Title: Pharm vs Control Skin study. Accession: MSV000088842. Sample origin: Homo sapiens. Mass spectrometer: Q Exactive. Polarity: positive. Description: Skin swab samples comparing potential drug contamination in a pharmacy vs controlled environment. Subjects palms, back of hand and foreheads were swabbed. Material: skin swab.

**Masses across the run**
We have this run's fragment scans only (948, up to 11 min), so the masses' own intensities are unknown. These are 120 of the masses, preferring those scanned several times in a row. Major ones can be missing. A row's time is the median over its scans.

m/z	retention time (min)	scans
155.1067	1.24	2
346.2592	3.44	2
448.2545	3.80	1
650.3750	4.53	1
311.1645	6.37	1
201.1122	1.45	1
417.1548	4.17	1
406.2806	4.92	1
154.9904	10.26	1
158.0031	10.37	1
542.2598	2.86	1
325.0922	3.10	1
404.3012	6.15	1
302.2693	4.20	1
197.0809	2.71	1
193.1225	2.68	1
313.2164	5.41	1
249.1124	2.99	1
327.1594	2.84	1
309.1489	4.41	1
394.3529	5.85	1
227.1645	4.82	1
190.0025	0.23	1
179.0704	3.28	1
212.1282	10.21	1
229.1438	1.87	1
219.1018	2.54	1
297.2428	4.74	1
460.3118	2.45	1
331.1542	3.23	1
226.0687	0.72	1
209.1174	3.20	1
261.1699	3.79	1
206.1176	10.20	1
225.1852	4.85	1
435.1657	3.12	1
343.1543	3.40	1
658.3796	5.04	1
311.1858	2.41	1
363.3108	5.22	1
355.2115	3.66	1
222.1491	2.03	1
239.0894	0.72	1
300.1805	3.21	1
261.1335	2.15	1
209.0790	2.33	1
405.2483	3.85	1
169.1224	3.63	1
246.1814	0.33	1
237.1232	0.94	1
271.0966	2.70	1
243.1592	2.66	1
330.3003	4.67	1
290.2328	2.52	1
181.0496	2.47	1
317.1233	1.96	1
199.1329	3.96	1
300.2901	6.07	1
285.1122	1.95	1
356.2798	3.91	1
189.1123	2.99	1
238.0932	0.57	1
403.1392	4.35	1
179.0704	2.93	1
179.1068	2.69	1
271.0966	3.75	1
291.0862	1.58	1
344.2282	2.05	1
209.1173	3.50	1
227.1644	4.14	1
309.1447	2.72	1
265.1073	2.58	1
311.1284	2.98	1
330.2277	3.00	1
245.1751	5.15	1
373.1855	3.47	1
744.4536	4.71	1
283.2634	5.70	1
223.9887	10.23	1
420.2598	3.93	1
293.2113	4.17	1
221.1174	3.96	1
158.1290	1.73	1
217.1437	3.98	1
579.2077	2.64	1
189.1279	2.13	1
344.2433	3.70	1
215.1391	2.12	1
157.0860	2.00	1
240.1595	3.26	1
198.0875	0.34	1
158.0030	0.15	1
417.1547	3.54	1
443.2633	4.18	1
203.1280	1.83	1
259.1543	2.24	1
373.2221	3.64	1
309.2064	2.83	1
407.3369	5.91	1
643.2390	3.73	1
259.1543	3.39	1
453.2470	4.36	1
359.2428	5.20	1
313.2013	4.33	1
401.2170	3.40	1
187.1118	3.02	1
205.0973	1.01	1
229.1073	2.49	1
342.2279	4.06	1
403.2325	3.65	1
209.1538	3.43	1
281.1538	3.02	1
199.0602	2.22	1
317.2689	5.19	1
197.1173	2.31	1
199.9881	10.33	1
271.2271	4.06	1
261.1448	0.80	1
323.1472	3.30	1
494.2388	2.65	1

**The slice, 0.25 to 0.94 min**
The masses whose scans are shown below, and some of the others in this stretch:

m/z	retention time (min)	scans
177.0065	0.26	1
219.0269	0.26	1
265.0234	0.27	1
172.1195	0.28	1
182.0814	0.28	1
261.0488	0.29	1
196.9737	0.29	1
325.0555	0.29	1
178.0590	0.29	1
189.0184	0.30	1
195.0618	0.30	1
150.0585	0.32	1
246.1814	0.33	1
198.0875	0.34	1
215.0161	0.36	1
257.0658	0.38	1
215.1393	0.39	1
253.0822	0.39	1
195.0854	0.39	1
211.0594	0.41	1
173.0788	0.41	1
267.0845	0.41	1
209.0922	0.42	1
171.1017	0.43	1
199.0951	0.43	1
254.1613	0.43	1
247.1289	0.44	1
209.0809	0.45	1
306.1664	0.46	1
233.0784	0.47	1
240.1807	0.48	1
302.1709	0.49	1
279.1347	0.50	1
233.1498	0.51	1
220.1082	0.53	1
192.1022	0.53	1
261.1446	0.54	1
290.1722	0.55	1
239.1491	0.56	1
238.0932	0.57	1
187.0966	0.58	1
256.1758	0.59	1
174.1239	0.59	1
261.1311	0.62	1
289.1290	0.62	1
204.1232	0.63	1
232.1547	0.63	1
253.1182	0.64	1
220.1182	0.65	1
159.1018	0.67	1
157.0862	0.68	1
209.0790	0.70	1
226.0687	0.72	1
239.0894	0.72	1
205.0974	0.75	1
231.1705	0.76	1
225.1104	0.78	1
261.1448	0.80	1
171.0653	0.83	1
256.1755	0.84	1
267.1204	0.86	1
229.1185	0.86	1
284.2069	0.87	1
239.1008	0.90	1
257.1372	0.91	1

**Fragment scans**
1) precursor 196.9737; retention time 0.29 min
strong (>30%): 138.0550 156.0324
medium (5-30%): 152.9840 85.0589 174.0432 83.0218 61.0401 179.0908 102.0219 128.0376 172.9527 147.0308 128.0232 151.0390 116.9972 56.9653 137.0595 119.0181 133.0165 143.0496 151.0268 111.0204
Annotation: Precursor loses CO2 to 152.9840.

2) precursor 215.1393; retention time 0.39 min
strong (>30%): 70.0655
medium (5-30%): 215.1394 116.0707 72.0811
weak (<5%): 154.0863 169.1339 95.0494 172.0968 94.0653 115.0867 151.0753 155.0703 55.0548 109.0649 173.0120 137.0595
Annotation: Ion C10H19N2O3+, likely [M+H]+ of C10H18N2O3; structure open. Class: Carboxylic acids and derivatives.
Peak formulas, by exact mass: m/z 70.0655 C4H8N+; m/z 72.0811 C4H10N+; m/z 116.0707 C5H10NO2+; m/z 154.0863 C8H12NO2+; m/z 215.1394 precursor
Chance of each structure for C10H18N2O3 [M+H]+: H-Pro-Val-OH, CC(C)C(NC(=O)C1CCCN1)C(=O)O (11%); not listed (89%)

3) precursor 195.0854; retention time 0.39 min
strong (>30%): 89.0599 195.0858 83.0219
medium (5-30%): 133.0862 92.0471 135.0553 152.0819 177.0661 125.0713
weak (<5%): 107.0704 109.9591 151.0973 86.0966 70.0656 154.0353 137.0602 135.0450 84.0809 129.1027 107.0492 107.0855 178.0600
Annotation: Ion C6H12N4NaO2+, likely [M+Na]+ of C6H12N4O2; structure open.
Peak formulas, by exact mass: m/z 89.0599 C4H9O2+; m/z 92.0471 C4H7NNa+; m/z 125.0713 C6H9N2O+; m/z 195.0858 precursor
Chance of each structure for C6H12N4O2 [M+Na]+: NC(=O)NC1CCCN1C(N)=O (in silico) (16%); Crotonylidene diurea, CC1CC(NC(N)=O)NC(=O)N1 (10%); not listed (74%)

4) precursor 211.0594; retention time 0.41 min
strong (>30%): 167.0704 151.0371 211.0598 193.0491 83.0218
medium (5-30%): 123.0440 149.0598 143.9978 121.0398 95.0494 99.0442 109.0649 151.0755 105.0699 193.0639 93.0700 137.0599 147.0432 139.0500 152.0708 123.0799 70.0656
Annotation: Comes out with scan 3, and together they fit one molecule, C6H12N4O2, as [M+Na]+ there and [M+K]+ here. Without that clue: Best ion formula, uncertain: C10H11O5+. The call may need more than this one scan.
Peak formulas, by exact mass: m/z 93.0700 C7H9+; m/z 95.0494 C6H7O+; m/z 99.0442 C5H7O2+; m/z 105.0699 C8H9+; m/z 109.0649 C7H9O+; m/z 123.0440 C7H7O2+; m/z 137.0599 C8H9O2+; m/z 149.0598 C9H9O2+; m/z 167.0704 C9H11O3+; m/z 193.0491 C10H9O4+; m/z 211.0598 precursor

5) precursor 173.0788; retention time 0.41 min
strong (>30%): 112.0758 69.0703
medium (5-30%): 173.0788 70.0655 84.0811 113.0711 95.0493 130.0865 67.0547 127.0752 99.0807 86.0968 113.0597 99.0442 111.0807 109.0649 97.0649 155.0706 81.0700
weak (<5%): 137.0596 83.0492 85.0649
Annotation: Small ions: 127.0752 C7H11O2+, 113.0711 C5H9N2O+, 99.0442 C5H7O2+, 70.0655 C4H8N+. Often a marker: 70.0655 (proline immonium); isomers are possible.

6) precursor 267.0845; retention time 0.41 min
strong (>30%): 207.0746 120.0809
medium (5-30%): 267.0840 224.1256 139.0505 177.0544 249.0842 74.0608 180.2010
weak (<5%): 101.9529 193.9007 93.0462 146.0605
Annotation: Small ions: 139.0505 C6H7N2O2+, 120.0809 C8H10N+. Often a marker: 120.0809 (phenylalanine immonium); isomers are possible.

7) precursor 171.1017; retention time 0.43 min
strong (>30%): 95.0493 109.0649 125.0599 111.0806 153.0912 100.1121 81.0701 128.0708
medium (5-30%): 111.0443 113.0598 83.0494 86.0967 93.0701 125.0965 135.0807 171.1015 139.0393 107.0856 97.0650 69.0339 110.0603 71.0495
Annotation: Precursor loses H2O to 153.0912, CH2O2 to 125.0965, C2H6O to 125.0599, C2H4O2 to 111.0806. Small ions: 153.0912 C9H13O2+, 128.0708 C6H10NO2+, 125.0965 C8H13O+, 125.0599 C7H9O2+, 113.0598 C6H9O2+, 111.0806 C7H11O+, 111.0443 C6H7O2+, 110.0603 C6H8NO+, 109.0649 C7H9O+, 107.0856 C8H11+, 97.0650 C6H9O+, 95.0493 C6H7O+, 93.0701 C7H9+, 83.0494 C5H7O+, 81.0701 C6H9+, 71.0495 C4H7O+, 69.0339 C4H5O+.

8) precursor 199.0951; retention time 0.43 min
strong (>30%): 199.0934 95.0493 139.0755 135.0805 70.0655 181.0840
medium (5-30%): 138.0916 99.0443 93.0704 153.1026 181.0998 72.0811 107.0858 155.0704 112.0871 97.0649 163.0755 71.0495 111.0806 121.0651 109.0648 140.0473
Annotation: Precursor loses H2O to 181.0840. Small ions: 155.0704 C8H11O3+, 153.1026 C8H13N2O+, 139.0755 C8H11O2+, 138.0916 C8H12NO+, 135.0805 C9H11O+, 121.0651 C8H9O+, 111.0806 C7H11O+, 109.0648 C7H9O+, 107.0858 C8H11+, 99.0443 C5H7O2+, 97.0649 C6H9O+, 95.0493 C6H7O+, 93.0704 C7H9+, 71.0495 C4H7O+, 70.0655 C4H8N+. Often a marker: 70.0655 (proline immonium); isomers are possible.

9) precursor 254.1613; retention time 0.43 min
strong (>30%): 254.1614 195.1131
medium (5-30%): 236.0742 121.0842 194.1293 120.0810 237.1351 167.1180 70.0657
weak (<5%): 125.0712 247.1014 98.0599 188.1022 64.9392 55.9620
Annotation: Tentatively Verpacamide A, NC(N)=NCCCC1NC(=O)C2CCCN2C1=O or a related isomer (C11H19N5O2, [M+H]+). Class: Carboxylic acids and derivatives.
Peak formulas, by exact mass: m/z 70.0657 C4H8N+; m/z 120.0810 C8H10N+; m/z 125.0712 C6H9N2O+; m/z 167.1180 C9H15N2O+; m/z 194.1293 C10H16N3O+; m/z 195.1131 C10H15N2O2+; m/z 237.1351 C11H17N4O2+; m/z 254.1614 precursor

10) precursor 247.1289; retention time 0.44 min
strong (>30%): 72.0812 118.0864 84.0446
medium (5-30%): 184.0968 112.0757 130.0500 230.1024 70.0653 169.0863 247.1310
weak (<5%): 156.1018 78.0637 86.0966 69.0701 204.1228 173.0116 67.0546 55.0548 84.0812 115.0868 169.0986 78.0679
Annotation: Tentatively gamma-glutamylvaline, CC(C)C(NC(=O)CCC(N)C(=O)O)C(=O)O (C10H18N2O5, [M+H]+). Class: Carboxylic acids and derivatives.
Peak formulas, by exact mass: m/z 70.0653 C4H8N+; m/z 72.0812 C4H10N+; m/z 84.0446 C4H6NO+; m/z 112.0757 C6H10NO+; m/z 118.0864 C5H12NO2+; m/z 130.0500 C5H8NO3+; m/z 156.1018 C8H14NO2+; m/z 169.0863 C9H13O3+; m/z 184.0968 C9H14NO3+; m/z 230.1024 C10H16NO5+; m/z 247.1310 precursor
Chance of each structure for C10H18N2O5 [M+H]+: gamma-glutamylvaline, CC(C)C(NC(=O)CCC(N)C(=O)O)C(=O)O (69%); 2-amino-5-[[(1S)-1-carboxybutyl]amino]-5-oxopentanoic acid, CCCC(NC(=O)CCC(N)C(=O)O)C(=O)O (4%); not listed (27%)

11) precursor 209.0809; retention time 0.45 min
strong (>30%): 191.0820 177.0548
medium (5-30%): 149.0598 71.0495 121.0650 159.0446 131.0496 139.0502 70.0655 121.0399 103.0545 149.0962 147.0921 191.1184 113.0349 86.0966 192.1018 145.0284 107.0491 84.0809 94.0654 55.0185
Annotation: Precursor loses CH4O to 177.0548, C2H4O2 to 149.0598. Small ions: 149.0962 C10H13O+, 139.0502 C6H7N2O2+, 121.0650 C8H9O+, 107.0491 C7H7O+, 103.0545 C8H7+, 71.0495 C4H7O+, 70.0655 C4H8N+.

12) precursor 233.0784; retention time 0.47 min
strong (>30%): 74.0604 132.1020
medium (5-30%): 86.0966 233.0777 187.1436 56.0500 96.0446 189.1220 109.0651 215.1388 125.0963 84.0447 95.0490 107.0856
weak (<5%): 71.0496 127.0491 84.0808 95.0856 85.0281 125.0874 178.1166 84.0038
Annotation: Small ions: 125.0963 C8H13O+, 109.0651 C7H9O+, 107.0856 C8H11+, 96.0446 C5H6NO+, 95.0490 C6H7O+, 86.0966 C5H12N+, 84.0447 C4H6NO+, 74.0604 C3H8NO+. Often a marker: 86.0966 (leucine or isoleucine immonium); isomers are possible.

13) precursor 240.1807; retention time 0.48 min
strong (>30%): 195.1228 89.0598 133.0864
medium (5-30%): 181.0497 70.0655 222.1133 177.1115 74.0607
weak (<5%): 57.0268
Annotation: Tentatively 3,6,9,12-Tetraoxatetradecan-1-ol, CCOCCOCCOCCOCCO (C10H22O5, [M+NH4]+).
Peak formulas, by exact mass: m/z 89.0598 C4H9O2+; m/z 177.1115 C8H17O4+; m/z 195.1228 C8H19O5+
Chance of each structure for C10H22O5 [M+NH4]+: 3,6,9,12-Tetraoxatetradecan-1-ol, CCOCCOCCOCCOCCO (62%); not listed (38%)

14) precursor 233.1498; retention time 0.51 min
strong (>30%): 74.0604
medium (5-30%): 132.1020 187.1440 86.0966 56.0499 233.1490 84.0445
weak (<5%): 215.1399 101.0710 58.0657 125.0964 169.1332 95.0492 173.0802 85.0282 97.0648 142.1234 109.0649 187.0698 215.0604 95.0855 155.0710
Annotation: Ion C10H21N2O4+, likely [M+H]+ of C10H20N2O4; structure open.
Peak formulas, by exact mass: m/z 56.0499 C3H6N+; m/z 74.0604 C3H8NO+; m/z 84.0445 C4H6NO+; m/z 86.0966 C5H12N+; m/z 132.1020 C6H14NO2+; m/z 187.1440 C9H19N2O2+; m/z 215.1399 C10H19N2O3+; m/z 233.1490 precursor

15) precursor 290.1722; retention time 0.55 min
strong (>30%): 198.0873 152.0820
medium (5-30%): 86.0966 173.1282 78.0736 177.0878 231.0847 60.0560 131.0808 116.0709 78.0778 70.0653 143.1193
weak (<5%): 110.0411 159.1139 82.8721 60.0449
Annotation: Small ions: 173.1282 C8H17N2O2+, 116.0709 C5H10NO2+, 86.0966 C5H12N+, 70.0653 C4H8N+. Often a marker: 86.0966 (leucine or isoleucine immonium); isomers are possible.

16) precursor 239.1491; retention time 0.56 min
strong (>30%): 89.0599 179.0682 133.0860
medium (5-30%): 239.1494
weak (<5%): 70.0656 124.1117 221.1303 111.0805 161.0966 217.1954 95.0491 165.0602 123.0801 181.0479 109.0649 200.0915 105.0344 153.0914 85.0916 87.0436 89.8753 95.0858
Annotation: Tentatively pentaethylene glycol, OCCOCCOCCOCCOCCO (C10H22O6, [M+H]+).
Peak formulas, by exact mass: m/z 89.0599 C4H9O2+; m/z 133.0860 C6H13O3+; m/z 239.1494 precursor
Chance of each structure for C10H22O6 [M+H]+: pentaethylene glycol, OCCOCCOCCOCCOCCO (51%); not listed (49%)

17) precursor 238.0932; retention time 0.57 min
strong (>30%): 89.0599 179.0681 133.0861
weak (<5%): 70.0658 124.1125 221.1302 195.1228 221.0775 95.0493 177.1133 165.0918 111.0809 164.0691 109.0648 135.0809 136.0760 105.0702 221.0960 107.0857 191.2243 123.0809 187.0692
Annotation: Ion C9H12N5O3+, likely [M+H]+ of C9H11N5O3; structure open. This scan alone may not settle the call.
Peak formulas, by exact mass: m/z 70.0658 C4H8N+; m/z 89.0599 C4H9O2+
Chance of each structure for C9H11N5O3 [M+H]+: Biopterin, CC(O)C(O)c1cnc2[nH]c(=N)nc(O)c2n1 (24%); not listed (76%)

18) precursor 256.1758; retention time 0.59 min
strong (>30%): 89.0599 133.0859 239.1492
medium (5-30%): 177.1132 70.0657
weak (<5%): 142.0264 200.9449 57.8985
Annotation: Comes out with scan 16, and the two masses fit one molecule, C10H22O6, as [M+H]+ there and [M+NH4]+ here. [M+NH4]+ of C10H22O6: pentaethylene glycol, OCCOCCOCCOCCOCCO. Class: Organooxygen compounds.
Peak formulas, by exact mass: m/z 89.0599 C4H9O2+ (piece *CCOCCO); m/z 133.0859 C6H13O3+ (piece *CCOCCOCCO); m/z 177.1132 C8H17O4+ (piece *CCOCCOCCOCCO); m/z 239.1492 C10H23O6+
Chance of each structure for C10H22O6 [M+NH4]+: pentaethylene glycol, OCCOCCOCCOCCOCCO (91%); not listed (9%)

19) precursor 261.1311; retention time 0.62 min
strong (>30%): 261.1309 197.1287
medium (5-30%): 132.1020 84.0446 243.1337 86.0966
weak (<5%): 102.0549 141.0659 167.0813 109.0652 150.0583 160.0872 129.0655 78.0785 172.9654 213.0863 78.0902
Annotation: Elutes with scan 18, and the two masses fit one molecule, C10H22O6, as [M+NH4]+ there and [M+Na]+ here. Going by this scan only: Small ions: 167.0813 C8H11N2O2+, 141.0659 C6H9N2O2+, 132.1020 C6H14NO2+, 109.0652 C7H9O+, 102.0549 C4H8NO2+, 86.0966 C5H12N+, 84.0446 C4H6NO+. Often a marker: 86.0966 (leucine or isoleucine immonium), 84.0446 (glutamate or glutamine fragment); isomers are possible.

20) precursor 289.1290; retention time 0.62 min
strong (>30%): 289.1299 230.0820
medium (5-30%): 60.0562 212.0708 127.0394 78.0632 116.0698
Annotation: Best ion formula, uncertain: C14H17N4O3+.
Peak formulas, by exact mass: m/z 127.0394 C6H7O3+; m/z 212.0708 C13H10NO2+; m/z 230.0820 C13H12NO3+; m/z 289.1299 precursor

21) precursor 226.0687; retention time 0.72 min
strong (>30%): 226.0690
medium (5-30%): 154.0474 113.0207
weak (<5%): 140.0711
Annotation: Best ion formula, uncertain: C8H13NNaO5+.
Peak formulas, by exact mass: m/z 113.0207 C3H6NaO3+; m/z 140.0711 C7H10NO2+; m/z 154.0474 C5H9NNaO3+; m/z 226.0690 precursor

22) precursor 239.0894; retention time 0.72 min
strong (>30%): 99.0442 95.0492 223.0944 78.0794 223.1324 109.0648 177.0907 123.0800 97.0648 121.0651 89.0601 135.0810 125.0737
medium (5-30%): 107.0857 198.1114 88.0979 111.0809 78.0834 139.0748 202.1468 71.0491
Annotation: Ion C10H16NaO5+, likely [M+Na]+ of C10H16O5; structure open. This scan alone may not settle the call.
Peak formulas, by exact mass: m/z 71.0491 C4H7O+; m/z 89.0601 C4H9O2+; m/z 95.0492 C6H7O+; m/z 97.0648 C6H9O+; m/z 99.0442 C5H7O2+; m/z 107.0857 C8H11+; m/z 109.0648 C7H9O+; m/z 111.0809 C7H11O+; m/z 121.0651 C8H9O+; m/z 135.0810 C9H11O+; m/z 139.0748 C8H11O2+

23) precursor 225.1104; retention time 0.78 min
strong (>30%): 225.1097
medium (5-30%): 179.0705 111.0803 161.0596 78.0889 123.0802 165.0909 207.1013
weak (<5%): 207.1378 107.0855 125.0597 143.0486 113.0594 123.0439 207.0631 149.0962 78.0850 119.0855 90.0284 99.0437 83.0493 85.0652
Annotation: Small ions: 149.0962 C10H13O+, 125.0597 C7H9O2+, 123.0439 C7H7O2+, 119.0855 C9H11+, 111.0803 C7H11O+, 107.0855 C8H11+, 99.0437 C5H7O2+, 85.0652 C5H9O+, 83.0493 C5H7O+.

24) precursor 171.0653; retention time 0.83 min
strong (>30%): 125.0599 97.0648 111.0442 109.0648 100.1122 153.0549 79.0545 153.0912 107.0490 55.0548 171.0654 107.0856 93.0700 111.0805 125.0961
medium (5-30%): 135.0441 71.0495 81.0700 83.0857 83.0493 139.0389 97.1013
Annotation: Ion C8H11O4+, likely [M+H]+ of C8H10O4; structure open.
Peak formulas, by exact mass: m/z 55.0548 C4H7+; m/z 71.0495 C4H7O+; m/z 79.0545 C6H7+; m/z 81.0700 C6H9+; m/z 83.0493 C5H7O+; m/z 83.0857 C6H11+; m/z 93.0700 C7H9+; m/z 97.0648 C6H9O+; m/z 107.0490 C7H7O+; m/z 109.0648 C7H9O+; m/z 111.0442 C6H7O2+; m/z 125.0599 C7H9O2+; m/z 135.0441 C8H7O2+; m/z 139.0389 C7H7O3+; m/z 153.0549 C8H9O3+; m/z 171.0654 precursor
Chance of each structure for C8H10O4 [M+H]+: 3,4-dihydroxyphenylglycol, OCC(O)c1ccc(O)c(O)c1 (7%); 1,6-dihydroxy-2-methylcyclohexa-2,4-dienecarboxylic acid, CC1=CC=CC(O)C1(O)C(=O)O (3%); not listed (90%)

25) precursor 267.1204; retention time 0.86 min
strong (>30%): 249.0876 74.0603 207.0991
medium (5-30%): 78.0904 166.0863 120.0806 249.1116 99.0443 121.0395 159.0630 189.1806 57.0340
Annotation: Precursor loses C2H4O2 to 207.0991. Small ions: 121.0395 C6H5N2O+, 120.0806 C8H10N+, 99.0443 C5H7O2+, 74.0603 C3H8NO+, 57.0340 C3H5O+. Often a marker: 120.0806 (phenylalanine immonium); isomers are possible.

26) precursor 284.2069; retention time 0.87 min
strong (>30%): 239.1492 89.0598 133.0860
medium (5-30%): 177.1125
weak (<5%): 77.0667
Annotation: Tentatively 3,6,9,12,15-Pentaoxaheptadecan-1-ol, CCOCCOCCOCCOCCOCCO (C12H26O6, [M+NH4]+). Class: Organooxygen compounds.
Peak formulas, by exact mass: m/z 89.0598 C4H9O2+; m/z 133.0860 C6H13O3+; m/z 239.1492 C10H23O6+
Chance of each structure for C12H26O6 [M+NH4]+: 3,6,9,12,15-Pentaoxaheptadecan-1-ol, CCOCCOCCOCCOCCOCCO (54%); not listed (46%)

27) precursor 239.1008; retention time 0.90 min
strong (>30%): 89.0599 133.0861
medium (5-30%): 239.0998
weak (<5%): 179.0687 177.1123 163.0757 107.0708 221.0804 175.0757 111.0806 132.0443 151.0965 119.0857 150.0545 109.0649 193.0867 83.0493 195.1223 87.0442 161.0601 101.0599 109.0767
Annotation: Ion C9H16N2NaO4+, likely [M+Na]+ of C9H16N2O4; structure open.
Peak formulas, by exact mass: m/z 89.0599 C4H9O2+; m/z 133.0861 C6H13O3+; m/z 179.0687 C8H12NaO3+; m/z 239.0998 precursor

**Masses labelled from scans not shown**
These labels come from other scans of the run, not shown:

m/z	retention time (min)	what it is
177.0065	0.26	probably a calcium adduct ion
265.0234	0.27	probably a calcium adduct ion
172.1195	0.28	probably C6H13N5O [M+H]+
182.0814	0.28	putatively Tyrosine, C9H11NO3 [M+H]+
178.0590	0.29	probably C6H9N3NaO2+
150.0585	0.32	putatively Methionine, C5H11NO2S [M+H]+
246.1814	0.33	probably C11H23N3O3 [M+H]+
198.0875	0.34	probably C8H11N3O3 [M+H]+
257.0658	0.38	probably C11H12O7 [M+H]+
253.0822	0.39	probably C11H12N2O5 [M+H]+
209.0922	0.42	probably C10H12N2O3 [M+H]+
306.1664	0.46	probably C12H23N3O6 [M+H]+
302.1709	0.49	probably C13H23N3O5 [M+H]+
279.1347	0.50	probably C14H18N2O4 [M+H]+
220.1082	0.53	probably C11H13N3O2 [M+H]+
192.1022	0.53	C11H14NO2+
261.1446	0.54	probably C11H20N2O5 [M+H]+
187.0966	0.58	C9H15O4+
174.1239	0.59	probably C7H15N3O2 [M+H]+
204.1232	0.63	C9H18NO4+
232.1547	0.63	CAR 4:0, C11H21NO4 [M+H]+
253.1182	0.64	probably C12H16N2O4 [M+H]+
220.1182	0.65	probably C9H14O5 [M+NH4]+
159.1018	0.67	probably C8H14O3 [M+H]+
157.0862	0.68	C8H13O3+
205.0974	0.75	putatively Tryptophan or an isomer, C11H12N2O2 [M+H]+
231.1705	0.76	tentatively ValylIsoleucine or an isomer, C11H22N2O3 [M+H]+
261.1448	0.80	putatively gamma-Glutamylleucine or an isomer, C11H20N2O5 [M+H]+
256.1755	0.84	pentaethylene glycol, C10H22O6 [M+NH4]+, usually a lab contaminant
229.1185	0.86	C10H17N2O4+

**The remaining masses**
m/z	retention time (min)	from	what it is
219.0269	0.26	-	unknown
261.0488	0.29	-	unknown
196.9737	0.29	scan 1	unknown
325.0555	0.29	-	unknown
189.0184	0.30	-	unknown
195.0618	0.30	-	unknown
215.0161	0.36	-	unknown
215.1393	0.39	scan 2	probably C10H18N2O3 [M+H]+
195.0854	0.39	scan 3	probably C6H12N4O2 [M+Na]+
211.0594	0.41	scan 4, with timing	tentatively C10H11O5+, though it may just be [M+K]+ of the molecule that gives 195.0854 (C6H12N4O2)
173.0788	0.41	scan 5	unknown
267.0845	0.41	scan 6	unknown
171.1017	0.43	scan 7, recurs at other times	unknown (perhaps background, or a peak's tail)
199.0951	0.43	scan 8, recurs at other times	unknown (perhaps background, or a peak's tail)
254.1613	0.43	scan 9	tentatively Verpacamide A or an isomer, C11H19N5O2 [M+H]+
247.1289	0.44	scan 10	tentatively gamma-glutamylvaline, C10H18N2O5 [M+H]+
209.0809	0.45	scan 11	unknown
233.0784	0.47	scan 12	unknown
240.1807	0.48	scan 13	tentatively 3,6,9,12-Tetraoxatetradecan-1-ol, C10H22O5 [M+NH4]+, usually a lab contaminant
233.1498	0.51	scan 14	probably C10H20N2O4 [M+H]+
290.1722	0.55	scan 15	unknown
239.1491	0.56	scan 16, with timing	probably [M+H]+ of the molecule that gives 256.1758 (pentaethylene glycol), usually a lab contaminant
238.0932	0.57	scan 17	probably C9H11N5O3 [M+H]+
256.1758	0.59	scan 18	pentaethylene glycol, C10H22O6 [M+NH4]+, usually a lab contaminant
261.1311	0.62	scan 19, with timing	probably [M+Na]+ of the molecule that gives 256.1758 (pentaethylene glycol), usually a lab contaminant
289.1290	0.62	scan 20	tentatively C14H17N4O3+
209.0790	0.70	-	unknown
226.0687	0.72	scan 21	tentatively C8H13NNaO5+
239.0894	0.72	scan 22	probably C10H16O5 [M+Na]+
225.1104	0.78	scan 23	unknown
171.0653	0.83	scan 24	probably C8H10O4 [M+H]+
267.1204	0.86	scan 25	unknown
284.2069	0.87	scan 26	tentatively 3,6,9,12,15-Pentaoxaheptadecan-1-ol, C12H26O6 [M+NH4]+, usually a lab contaminant
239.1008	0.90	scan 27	probably C9H16N2O4 [M+Na]+
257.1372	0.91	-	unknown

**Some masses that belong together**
- At 0.59 min, 3 masses probably come from one molecule, pentaethylene glycol (C10H22O6), usually a lab contaminant: 256.1758 [M+NH4]+, 239.1491 [M+H]+ and 261.1311 [M+Na]+.